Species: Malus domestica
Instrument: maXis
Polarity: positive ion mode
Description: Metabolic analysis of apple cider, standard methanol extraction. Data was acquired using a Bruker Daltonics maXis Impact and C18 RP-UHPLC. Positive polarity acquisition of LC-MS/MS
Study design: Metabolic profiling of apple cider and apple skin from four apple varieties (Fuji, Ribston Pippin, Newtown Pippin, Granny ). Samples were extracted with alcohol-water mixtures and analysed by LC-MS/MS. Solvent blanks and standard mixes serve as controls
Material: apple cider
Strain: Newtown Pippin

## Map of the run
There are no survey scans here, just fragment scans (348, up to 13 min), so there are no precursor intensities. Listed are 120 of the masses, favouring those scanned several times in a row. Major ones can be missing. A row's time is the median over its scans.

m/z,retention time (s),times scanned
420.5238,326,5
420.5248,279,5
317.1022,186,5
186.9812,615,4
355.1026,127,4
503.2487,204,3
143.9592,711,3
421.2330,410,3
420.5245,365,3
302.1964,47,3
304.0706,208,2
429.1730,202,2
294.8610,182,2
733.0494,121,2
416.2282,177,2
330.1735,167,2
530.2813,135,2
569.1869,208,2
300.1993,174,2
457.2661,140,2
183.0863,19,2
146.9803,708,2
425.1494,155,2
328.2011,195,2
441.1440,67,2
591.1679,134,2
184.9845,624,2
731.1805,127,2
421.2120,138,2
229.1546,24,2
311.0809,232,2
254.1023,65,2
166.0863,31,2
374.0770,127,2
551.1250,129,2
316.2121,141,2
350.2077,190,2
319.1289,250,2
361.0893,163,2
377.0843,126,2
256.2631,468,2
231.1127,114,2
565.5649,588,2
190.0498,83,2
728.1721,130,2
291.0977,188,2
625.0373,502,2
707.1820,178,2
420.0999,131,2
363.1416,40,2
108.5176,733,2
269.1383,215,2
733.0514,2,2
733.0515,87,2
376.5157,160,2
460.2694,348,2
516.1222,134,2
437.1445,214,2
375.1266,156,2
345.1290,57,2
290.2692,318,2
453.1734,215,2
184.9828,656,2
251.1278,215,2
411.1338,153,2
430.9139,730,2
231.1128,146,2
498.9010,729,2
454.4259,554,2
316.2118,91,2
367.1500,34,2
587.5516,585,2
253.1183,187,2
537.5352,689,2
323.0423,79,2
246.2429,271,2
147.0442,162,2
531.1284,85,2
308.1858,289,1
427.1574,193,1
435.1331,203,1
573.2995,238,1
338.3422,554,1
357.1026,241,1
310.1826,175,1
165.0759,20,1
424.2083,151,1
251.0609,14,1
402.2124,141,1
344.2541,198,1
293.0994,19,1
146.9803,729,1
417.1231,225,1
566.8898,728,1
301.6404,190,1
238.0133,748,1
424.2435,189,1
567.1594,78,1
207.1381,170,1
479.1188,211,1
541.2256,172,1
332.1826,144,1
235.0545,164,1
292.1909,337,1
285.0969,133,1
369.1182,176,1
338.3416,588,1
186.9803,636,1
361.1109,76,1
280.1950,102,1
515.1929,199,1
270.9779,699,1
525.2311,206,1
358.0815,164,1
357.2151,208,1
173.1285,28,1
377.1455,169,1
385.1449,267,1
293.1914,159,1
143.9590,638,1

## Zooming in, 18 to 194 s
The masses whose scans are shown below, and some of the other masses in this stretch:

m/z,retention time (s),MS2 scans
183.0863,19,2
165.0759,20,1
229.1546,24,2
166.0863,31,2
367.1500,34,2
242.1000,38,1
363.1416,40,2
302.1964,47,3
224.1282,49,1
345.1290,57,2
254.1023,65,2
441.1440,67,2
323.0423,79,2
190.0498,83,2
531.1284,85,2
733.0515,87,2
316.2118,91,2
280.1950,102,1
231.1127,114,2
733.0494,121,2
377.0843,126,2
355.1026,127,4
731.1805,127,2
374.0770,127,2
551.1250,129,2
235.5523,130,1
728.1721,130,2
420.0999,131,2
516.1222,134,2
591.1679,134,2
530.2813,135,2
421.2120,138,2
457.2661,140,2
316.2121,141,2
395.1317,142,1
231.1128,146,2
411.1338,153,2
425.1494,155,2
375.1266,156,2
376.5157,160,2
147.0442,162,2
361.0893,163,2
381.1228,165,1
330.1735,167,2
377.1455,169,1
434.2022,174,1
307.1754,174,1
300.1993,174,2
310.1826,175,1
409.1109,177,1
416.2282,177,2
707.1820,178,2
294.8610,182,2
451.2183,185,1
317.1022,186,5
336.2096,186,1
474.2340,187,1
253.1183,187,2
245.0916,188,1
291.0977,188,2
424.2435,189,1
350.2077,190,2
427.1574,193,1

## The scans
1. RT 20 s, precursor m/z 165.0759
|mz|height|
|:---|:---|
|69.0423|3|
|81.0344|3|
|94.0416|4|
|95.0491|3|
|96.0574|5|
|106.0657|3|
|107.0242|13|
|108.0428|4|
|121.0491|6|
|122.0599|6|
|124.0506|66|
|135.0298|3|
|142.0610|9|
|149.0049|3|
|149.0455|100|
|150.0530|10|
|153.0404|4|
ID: Reads as siloxane background ion.

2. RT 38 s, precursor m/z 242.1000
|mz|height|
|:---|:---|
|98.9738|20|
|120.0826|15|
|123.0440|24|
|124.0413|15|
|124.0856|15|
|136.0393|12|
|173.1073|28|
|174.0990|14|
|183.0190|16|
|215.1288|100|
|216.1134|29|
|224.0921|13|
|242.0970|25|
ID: Composition C9H17NNaO5+; not identified further. Another ion of the same compound would help confirm this. Some main peaks are unassigned, so the spectrum may be mixed.

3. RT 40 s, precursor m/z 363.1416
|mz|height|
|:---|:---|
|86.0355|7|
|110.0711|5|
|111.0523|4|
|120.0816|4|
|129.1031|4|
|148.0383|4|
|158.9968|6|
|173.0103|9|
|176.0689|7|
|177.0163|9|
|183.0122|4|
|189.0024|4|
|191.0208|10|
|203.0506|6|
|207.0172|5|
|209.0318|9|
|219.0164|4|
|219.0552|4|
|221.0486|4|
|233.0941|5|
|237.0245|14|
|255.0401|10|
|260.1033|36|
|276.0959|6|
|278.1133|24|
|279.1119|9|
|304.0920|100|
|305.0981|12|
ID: Low-mass fragments fit 110.0711 C5H8N3+. Formula candidates: C15H19N6O5+, score 0.14.

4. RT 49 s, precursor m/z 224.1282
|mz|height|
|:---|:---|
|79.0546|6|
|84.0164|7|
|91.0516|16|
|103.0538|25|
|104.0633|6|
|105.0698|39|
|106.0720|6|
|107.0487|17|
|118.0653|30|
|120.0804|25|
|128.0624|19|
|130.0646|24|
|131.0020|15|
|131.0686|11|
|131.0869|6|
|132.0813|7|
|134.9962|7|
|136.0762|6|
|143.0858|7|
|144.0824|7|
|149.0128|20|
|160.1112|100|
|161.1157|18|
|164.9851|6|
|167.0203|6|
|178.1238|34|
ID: Mass differences fit CH2O2 + H2O to 160.1112. Low-mass fragments fit 120.0804 C8H10N+, 118.0653 C8H8N+, 107.0487 C7H7O+, 105.0698 C8H9+, 103.0538 C8H7+.

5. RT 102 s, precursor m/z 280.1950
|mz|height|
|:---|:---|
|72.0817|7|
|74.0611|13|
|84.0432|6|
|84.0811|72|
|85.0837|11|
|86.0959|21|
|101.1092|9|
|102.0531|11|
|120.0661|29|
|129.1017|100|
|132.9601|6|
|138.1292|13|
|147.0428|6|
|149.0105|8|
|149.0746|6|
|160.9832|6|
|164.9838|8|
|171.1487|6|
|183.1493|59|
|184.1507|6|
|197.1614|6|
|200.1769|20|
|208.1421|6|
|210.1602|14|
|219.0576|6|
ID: Low-mass fragments fit 86.0959 C5H12N+.

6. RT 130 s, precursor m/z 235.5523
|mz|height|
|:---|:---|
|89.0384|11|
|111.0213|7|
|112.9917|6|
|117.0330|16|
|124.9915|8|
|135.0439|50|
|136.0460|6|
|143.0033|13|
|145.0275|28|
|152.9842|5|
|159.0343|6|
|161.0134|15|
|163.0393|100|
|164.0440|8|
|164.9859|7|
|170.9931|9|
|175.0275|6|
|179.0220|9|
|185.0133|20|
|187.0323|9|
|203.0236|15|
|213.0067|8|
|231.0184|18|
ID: Unknown.

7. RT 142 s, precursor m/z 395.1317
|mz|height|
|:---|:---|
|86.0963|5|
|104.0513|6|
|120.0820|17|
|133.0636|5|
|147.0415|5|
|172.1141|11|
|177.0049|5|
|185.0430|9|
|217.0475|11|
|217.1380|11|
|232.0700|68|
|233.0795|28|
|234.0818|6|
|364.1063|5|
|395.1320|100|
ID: Mass differences fit C6H10O5 to 233.0795. Low-mass fragments fit 86.0963 C5H12N+.

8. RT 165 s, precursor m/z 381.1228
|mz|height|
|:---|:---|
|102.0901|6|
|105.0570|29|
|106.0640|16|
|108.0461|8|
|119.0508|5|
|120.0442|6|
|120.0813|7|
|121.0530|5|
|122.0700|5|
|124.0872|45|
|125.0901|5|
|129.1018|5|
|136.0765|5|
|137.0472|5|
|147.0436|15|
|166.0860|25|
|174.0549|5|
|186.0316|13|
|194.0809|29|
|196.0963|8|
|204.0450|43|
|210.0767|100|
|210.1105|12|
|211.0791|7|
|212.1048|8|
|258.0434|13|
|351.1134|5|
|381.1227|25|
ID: Low-mass fragments fit 129.1018 C6H13N2O+, 124.0872 C6H10N3+.

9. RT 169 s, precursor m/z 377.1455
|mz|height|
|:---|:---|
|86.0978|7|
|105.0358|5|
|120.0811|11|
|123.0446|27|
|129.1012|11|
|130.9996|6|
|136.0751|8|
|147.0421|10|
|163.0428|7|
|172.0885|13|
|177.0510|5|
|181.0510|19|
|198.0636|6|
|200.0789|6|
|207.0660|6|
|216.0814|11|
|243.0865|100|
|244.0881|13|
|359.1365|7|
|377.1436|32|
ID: Assigned product ions: 243.0865 C11H15O6+, 216.0814 C16H10N+, 129.1012 C6H13N2O+, 123.0446 C7H7O2+. Tentatively Riboflavin, Cc1cc2nc3c(=O)[nH]c(=O)nc-3n(CC(O)C(O)C(O)CO)c2cc1C (C17H20N4O6, [M+H]+). Class: Pteridines and derivatives.
Chance of each structure for C17H20N4O6 [M+H]+:
  0.57 Riboflavin, Cc1cc2nc3c(=O)[nH]c(=O)nc-3n(CC(O)C(O)C(O)CO)c2cc1C
  0.10 Cc1cc2nc3[nH]c(=O)n(CC(O)C(O)C(O)CO)c(=O)c3nc2cc1C
  0.09 Cc1cc2nc(-c3nnco3)c(=O)n(CC(O)C(O)C(O)CO)c2cc1C
  0.08 Cc1cccc2c1nc1c(=O)n(C)c(=O)nc-1n2CC(O)C(O)C(O)CO
  0.16 something else

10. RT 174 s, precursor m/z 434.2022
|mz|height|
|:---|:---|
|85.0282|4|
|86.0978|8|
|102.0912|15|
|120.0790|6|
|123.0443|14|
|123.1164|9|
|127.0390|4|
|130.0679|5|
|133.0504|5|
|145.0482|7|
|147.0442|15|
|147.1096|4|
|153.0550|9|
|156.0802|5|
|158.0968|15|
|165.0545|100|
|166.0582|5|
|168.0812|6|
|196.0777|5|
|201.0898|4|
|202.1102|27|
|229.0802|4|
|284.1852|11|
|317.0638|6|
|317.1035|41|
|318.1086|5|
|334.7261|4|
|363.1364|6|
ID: Fragment formulas: 165.0545 C9H9O3+, 158.0968 C11H12N+. C19H32NO10+; most likely C19H28O10 as [M+NH4]+. No structure assigned.

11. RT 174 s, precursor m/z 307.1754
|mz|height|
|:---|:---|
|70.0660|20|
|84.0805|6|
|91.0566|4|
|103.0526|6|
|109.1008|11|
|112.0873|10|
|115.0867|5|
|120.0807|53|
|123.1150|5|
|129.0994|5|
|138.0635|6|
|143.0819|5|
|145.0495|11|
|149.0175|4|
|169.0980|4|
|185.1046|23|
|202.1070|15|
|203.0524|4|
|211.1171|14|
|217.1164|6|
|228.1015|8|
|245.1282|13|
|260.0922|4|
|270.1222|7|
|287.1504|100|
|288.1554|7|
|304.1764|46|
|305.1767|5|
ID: Low-mass fragments fit 145.0495 C6H9O4+, 120.0807 C8H10N+, 112.0873 C5H10N3+, 109.1008 C8H13+, 84.0805 C5H10N+.

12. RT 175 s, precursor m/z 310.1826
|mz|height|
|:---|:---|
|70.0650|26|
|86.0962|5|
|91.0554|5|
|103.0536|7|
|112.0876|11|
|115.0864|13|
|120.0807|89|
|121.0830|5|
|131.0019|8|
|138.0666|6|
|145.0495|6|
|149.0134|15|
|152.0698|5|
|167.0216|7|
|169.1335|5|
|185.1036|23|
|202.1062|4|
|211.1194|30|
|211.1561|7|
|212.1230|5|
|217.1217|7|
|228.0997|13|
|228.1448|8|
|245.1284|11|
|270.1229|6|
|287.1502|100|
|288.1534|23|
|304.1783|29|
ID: Low-mass fragments fit 120.0807 C8H10N+, 86.0962 C5H12N+, 70.0650 C4H8N+.

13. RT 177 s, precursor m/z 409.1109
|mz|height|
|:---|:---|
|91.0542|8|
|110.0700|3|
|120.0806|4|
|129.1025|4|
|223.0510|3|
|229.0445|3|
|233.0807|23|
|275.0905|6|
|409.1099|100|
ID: Low-mass fragments fit 129.1025 C6H13N2O+, 120.0806 C8H10N+, 91.0542 C7H7+.

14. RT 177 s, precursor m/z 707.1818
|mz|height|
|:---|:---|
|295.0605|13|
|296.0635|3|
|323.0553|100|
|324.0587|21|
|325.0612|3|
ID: Fragment formulas: 323.0553 C18H11O6+, 295.0605 C17H11O5+. Tentative composition C32H35O18+.

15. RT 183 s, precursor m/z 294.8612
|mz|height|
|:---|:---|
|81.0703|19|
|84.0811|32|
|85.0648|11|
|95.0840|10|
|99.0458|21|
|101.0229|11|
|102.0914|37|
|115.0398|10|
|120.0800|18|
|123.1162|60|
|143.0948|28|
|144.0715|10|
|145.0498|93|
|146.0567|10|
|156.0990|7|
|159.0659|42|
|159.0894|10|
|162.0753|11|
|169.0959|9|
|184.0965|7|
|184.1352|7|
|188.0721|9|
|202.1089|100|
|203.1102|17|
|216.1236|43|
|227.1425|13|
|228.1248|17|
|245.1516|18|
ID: Low-mass fragments fit 85.0648 C5H9O+, 84.0811 C5H10N+, 81.0703 C6H9+.

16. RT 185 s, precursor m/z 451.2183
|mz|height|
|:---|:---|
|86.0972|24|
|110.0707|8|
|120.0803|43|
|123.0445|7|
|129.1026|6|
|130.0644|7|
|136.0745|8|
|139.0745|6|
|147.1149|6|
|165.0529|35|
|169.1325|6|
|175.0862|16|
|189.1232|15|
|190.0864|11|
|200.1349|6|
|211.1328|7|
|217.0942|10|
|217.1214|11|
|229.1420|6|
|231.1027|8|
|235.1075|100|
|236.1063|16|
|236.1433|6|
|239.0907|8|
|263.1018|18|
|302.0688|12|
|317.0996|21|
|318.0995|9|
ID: Low-mass fragments fit 129.1026 C6H13N2O+, 123.0445 C7H7O2+, 120.0803 C8H10N+, 110.0707 C5H8N3+.

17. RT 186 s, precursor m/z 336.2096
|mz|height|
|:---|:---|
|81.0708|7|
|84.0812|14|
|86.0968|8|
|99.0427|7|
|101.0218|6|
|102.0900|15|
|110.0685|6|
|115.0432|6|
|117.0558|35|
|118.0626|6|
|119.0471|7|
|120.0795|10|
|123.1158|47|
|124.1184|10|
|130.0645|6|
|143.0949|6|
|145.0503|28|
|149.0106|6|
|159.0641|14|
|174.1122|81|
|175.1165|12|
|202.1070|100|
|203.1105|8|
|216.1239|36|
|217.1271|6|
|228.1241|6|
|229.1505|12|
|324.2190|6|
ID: Low-mass fragments fit 86.0968 C5H12N+, 84.0812 C5H10N+.

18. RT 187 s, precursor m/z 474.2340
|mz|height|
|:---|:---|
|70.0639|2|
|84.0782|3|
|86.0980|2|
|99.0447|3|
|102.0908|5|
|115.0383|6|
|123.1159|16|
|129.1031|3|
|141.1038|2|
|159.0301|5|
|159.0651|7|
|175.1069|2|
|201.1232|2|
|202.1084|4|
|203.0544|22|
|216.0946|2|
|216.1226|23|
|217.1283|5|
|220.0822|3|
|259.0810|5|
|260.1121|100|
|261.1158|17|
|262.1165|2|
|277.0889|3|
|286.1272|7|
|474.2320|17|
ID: Assigned product ions: 260.1121 C11H18NO6+, 216.1226 C10H18NO4+, 203.0544 C8H11O6+, 123.1159 C9H15+. Tentative composition C22H36NO10+.

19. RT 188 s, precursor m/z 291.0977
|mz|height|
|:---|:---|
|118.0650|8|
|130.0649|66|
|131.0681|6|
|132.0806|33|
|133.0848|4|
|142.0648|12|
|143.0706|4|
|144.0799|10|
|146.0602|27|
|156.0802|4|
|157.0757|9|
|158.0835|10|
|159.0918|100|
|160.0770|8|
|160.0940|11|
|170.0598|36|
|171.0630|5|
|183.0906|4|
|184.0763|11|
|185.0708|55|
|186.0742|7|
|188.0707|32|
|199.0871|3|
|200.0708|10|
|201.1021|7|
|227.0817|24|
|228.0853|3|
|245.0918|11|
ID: Mass differences fit CH2O2 to 245.0918, CH2O2 + H2O to 227.0817. Assigned product ions: 159.0918 C10H11N2+, 130.0649 C9H8N+. Tentatively Malonyltryptophan, O=C(O)CC(=O)NC(Cc1c[nH]c2ccccc12)C(=O)O (C14H14N2O5, [M+H]+). Class: Carboxylic acids and derivatives.
Chance of each structure for C14H14N2O5 [M+H]+:
  0.67 Malonyltryptophan, O=C(O)CC(=O)NC(Cc1c[nH]c2ccccc12)C(=O)O
  0.33 something else

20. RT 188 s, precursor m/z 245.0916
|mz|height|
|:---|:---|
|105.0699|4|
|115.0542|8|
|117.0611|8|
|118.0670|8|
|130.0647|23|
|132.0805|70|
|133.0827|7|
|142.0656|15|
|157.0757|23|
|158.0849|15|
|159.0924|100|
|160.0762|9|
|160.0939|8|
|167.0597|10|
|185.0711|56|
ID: Mass differences fit C2H4O2 to 185.0711. Assigned product ions: 185.0711 C11H9N2O+, 159.0924 C10H11N2+, 157.0757 C10H9N2+, 132.0805 C9H10N+. C13H13N2O3+; most likely C13H12N2O3 as [M+H]+. No structure assigned. Class: Indoles and derivatives.
Chance of each structure for C13H12N2O3 [M+H]+:
  0.05 O=C(O)CC(=O)NC=Cc1c[nH]c2ccccc12 (in silico)
  0.05 4-(1H-indol-3-yl)-2-oxopyrrolidine-3-carboxylic acid, O=C(O)C1C(=O)NCC1c1c[nH]c2ccccc12
  0.90 something else

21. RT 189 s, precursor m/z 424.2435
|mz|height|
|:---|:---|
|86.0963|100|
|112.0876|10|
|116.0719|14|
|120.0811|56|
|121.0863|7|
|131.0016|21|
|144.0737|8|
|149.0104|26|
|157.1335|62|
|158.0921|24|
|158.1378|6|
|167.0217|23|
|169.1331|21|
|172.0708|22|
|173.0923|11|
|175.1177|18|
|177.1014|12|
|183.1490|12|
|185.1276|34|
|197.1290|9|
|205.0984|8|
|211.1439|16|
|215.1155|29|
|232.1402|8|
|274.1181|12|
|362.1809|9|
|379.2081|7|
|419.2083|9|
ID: Low-mass fragments fit 169.1331 C9H17N2O+, 158.0921 C6H12N3O2+, 157.1335 C8H17N2O+, 120.0811 C8H10N+, 86.0963 C5H12N+.

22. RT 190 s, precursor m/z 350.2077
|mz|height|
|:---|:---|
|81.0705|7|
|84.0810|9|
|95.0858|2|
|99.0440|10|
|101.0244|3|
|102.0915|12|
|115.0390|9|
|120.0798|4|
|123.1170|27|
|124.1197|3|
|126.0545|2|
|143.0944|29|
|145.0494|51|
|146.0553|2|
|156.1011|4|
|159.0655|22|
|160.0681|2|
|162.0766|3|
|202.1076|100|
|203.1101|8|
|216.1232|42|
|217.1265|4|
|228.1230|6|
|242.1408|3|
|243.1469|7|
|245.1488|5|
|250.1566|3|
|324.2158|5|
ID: C18H28N3O4+; most likely C18H27N3O4 as [M+H]+. No structure assigned. A better scan would help confirm this.

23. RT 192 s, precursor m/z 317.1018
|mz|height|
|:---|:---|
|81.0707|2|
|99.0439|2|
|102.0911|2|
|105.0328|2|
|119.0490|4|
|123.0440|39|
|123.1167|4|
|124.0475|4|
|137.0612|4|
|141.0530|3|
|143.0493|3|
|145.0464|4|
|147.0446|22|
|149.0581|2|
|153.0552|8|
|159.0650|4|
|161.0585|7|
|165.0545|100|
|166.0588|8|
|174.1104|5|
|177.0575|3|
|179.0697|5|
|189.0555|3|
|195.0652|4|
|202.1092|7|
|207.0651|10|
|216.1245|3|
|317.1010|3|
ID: Fragment formulas: 165.0545 C9H9O3+, 123.0440 C7H7O2+. C17H17O6+; most likely C17H16O6 as [M+H]+. No structure assigned.

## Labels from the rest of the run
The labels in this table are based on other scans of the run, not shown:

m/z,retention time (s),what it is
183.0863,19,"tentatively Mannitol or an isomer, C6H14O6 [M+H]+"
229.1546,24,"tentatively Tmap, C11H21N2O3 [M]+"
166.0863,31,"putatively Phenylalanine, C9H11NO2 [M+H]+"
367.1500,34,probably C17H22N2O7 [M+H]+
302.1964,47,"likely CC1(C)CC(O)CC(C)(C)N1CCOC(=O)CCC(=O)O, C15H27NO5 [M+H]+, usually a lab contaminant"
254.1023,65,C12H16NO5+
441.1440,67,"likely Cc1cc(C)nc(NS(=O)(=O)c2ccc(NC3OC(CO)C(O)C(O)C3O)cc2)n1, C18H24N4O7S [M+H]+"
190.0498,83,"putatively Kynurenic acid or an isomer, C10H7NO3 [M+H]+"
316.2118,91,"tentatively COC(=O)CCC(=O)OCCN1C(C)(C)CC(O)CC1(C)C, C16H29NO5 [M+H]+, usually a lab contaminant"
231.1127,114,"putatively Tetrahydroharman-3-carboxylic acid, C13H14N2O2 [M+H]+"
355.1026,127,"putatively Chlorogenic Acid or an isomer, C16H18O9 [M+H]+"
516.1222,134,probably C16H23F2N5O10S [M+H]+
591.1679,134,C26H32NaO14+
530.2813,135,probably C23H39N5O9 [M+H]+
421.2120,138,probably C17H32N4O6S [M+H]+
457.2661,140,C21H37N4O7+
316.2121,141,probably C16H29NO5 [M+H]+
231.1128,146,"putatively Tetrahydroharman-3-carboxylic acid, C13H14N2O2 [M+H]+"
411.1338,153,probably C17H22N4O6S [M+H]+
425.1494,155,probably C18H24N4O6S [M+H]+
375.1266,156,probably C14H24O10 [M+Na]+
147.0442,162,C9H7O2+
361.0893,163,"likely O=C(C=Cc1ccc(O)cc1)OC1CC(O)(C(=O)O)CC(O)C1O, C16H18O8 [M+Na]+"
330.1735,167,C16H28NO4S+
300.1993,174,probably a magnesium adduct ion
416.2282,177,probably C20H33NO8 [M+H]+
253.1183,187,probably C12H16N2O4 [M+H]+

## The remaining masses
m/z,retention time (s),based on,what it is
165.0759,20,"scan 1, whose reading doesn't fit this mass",unknown
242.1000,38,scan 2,probably C9H17NNaO5+ (the spectrum may be mixed)
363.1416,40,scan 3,unknown
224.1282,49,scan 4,unknown
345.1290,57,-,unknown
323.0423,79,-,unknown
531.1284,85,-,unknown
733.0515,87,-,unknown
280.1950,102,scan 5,unknown
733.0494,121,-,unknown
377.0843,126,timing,probably [M+Na]+ of the molecule that gives 355.1026 (putatively Chlorogenic Acid or an isomer)
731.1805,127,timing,probably [2M+Na]+ of the molecule that gives 355.1026 (putatively Chlorogenic Acid or an isomer)
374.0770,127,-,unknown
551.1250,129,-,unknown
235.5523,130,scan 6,unknown
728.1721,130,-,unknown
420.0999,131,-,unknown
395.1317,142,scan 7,unknown
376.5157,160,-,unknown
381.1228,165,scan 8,unknown
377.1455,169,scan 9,"tentatively Riboflavin, C17H20N4O6 [M+H]+"
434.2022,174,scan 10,probably C19H28O10 [M+NH4]+
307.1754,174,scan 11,unknown
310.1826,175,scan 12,unknown
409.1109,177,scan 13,unknown
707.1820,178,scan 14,tentatively C32H35O18+
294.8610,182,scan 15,unknown
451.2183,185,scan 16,unknown
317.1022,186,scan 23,probably C17H16O6 [M+H]+
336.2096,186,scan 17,unknown
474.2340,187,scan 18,tentatively C22H36NO10+
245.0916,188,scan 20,probably C13H12N2O3 [M+H]+
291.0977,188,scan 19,"tentatively Malonyltryptophan, C14H14N2O5 [M+H]+"
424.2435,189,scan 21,unknown
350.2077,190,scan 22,probably C18H27N3O4 [M+H]+
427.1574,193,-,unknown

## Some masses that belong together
- At 127 s, 3 masses probably come from one molecule, putatively Chlorogenic Acid or an isomer (C16H18O9): 355.1026 [M+H]+, 377.0843 [M+Na]+ and 731.1805 [2M+Na]+.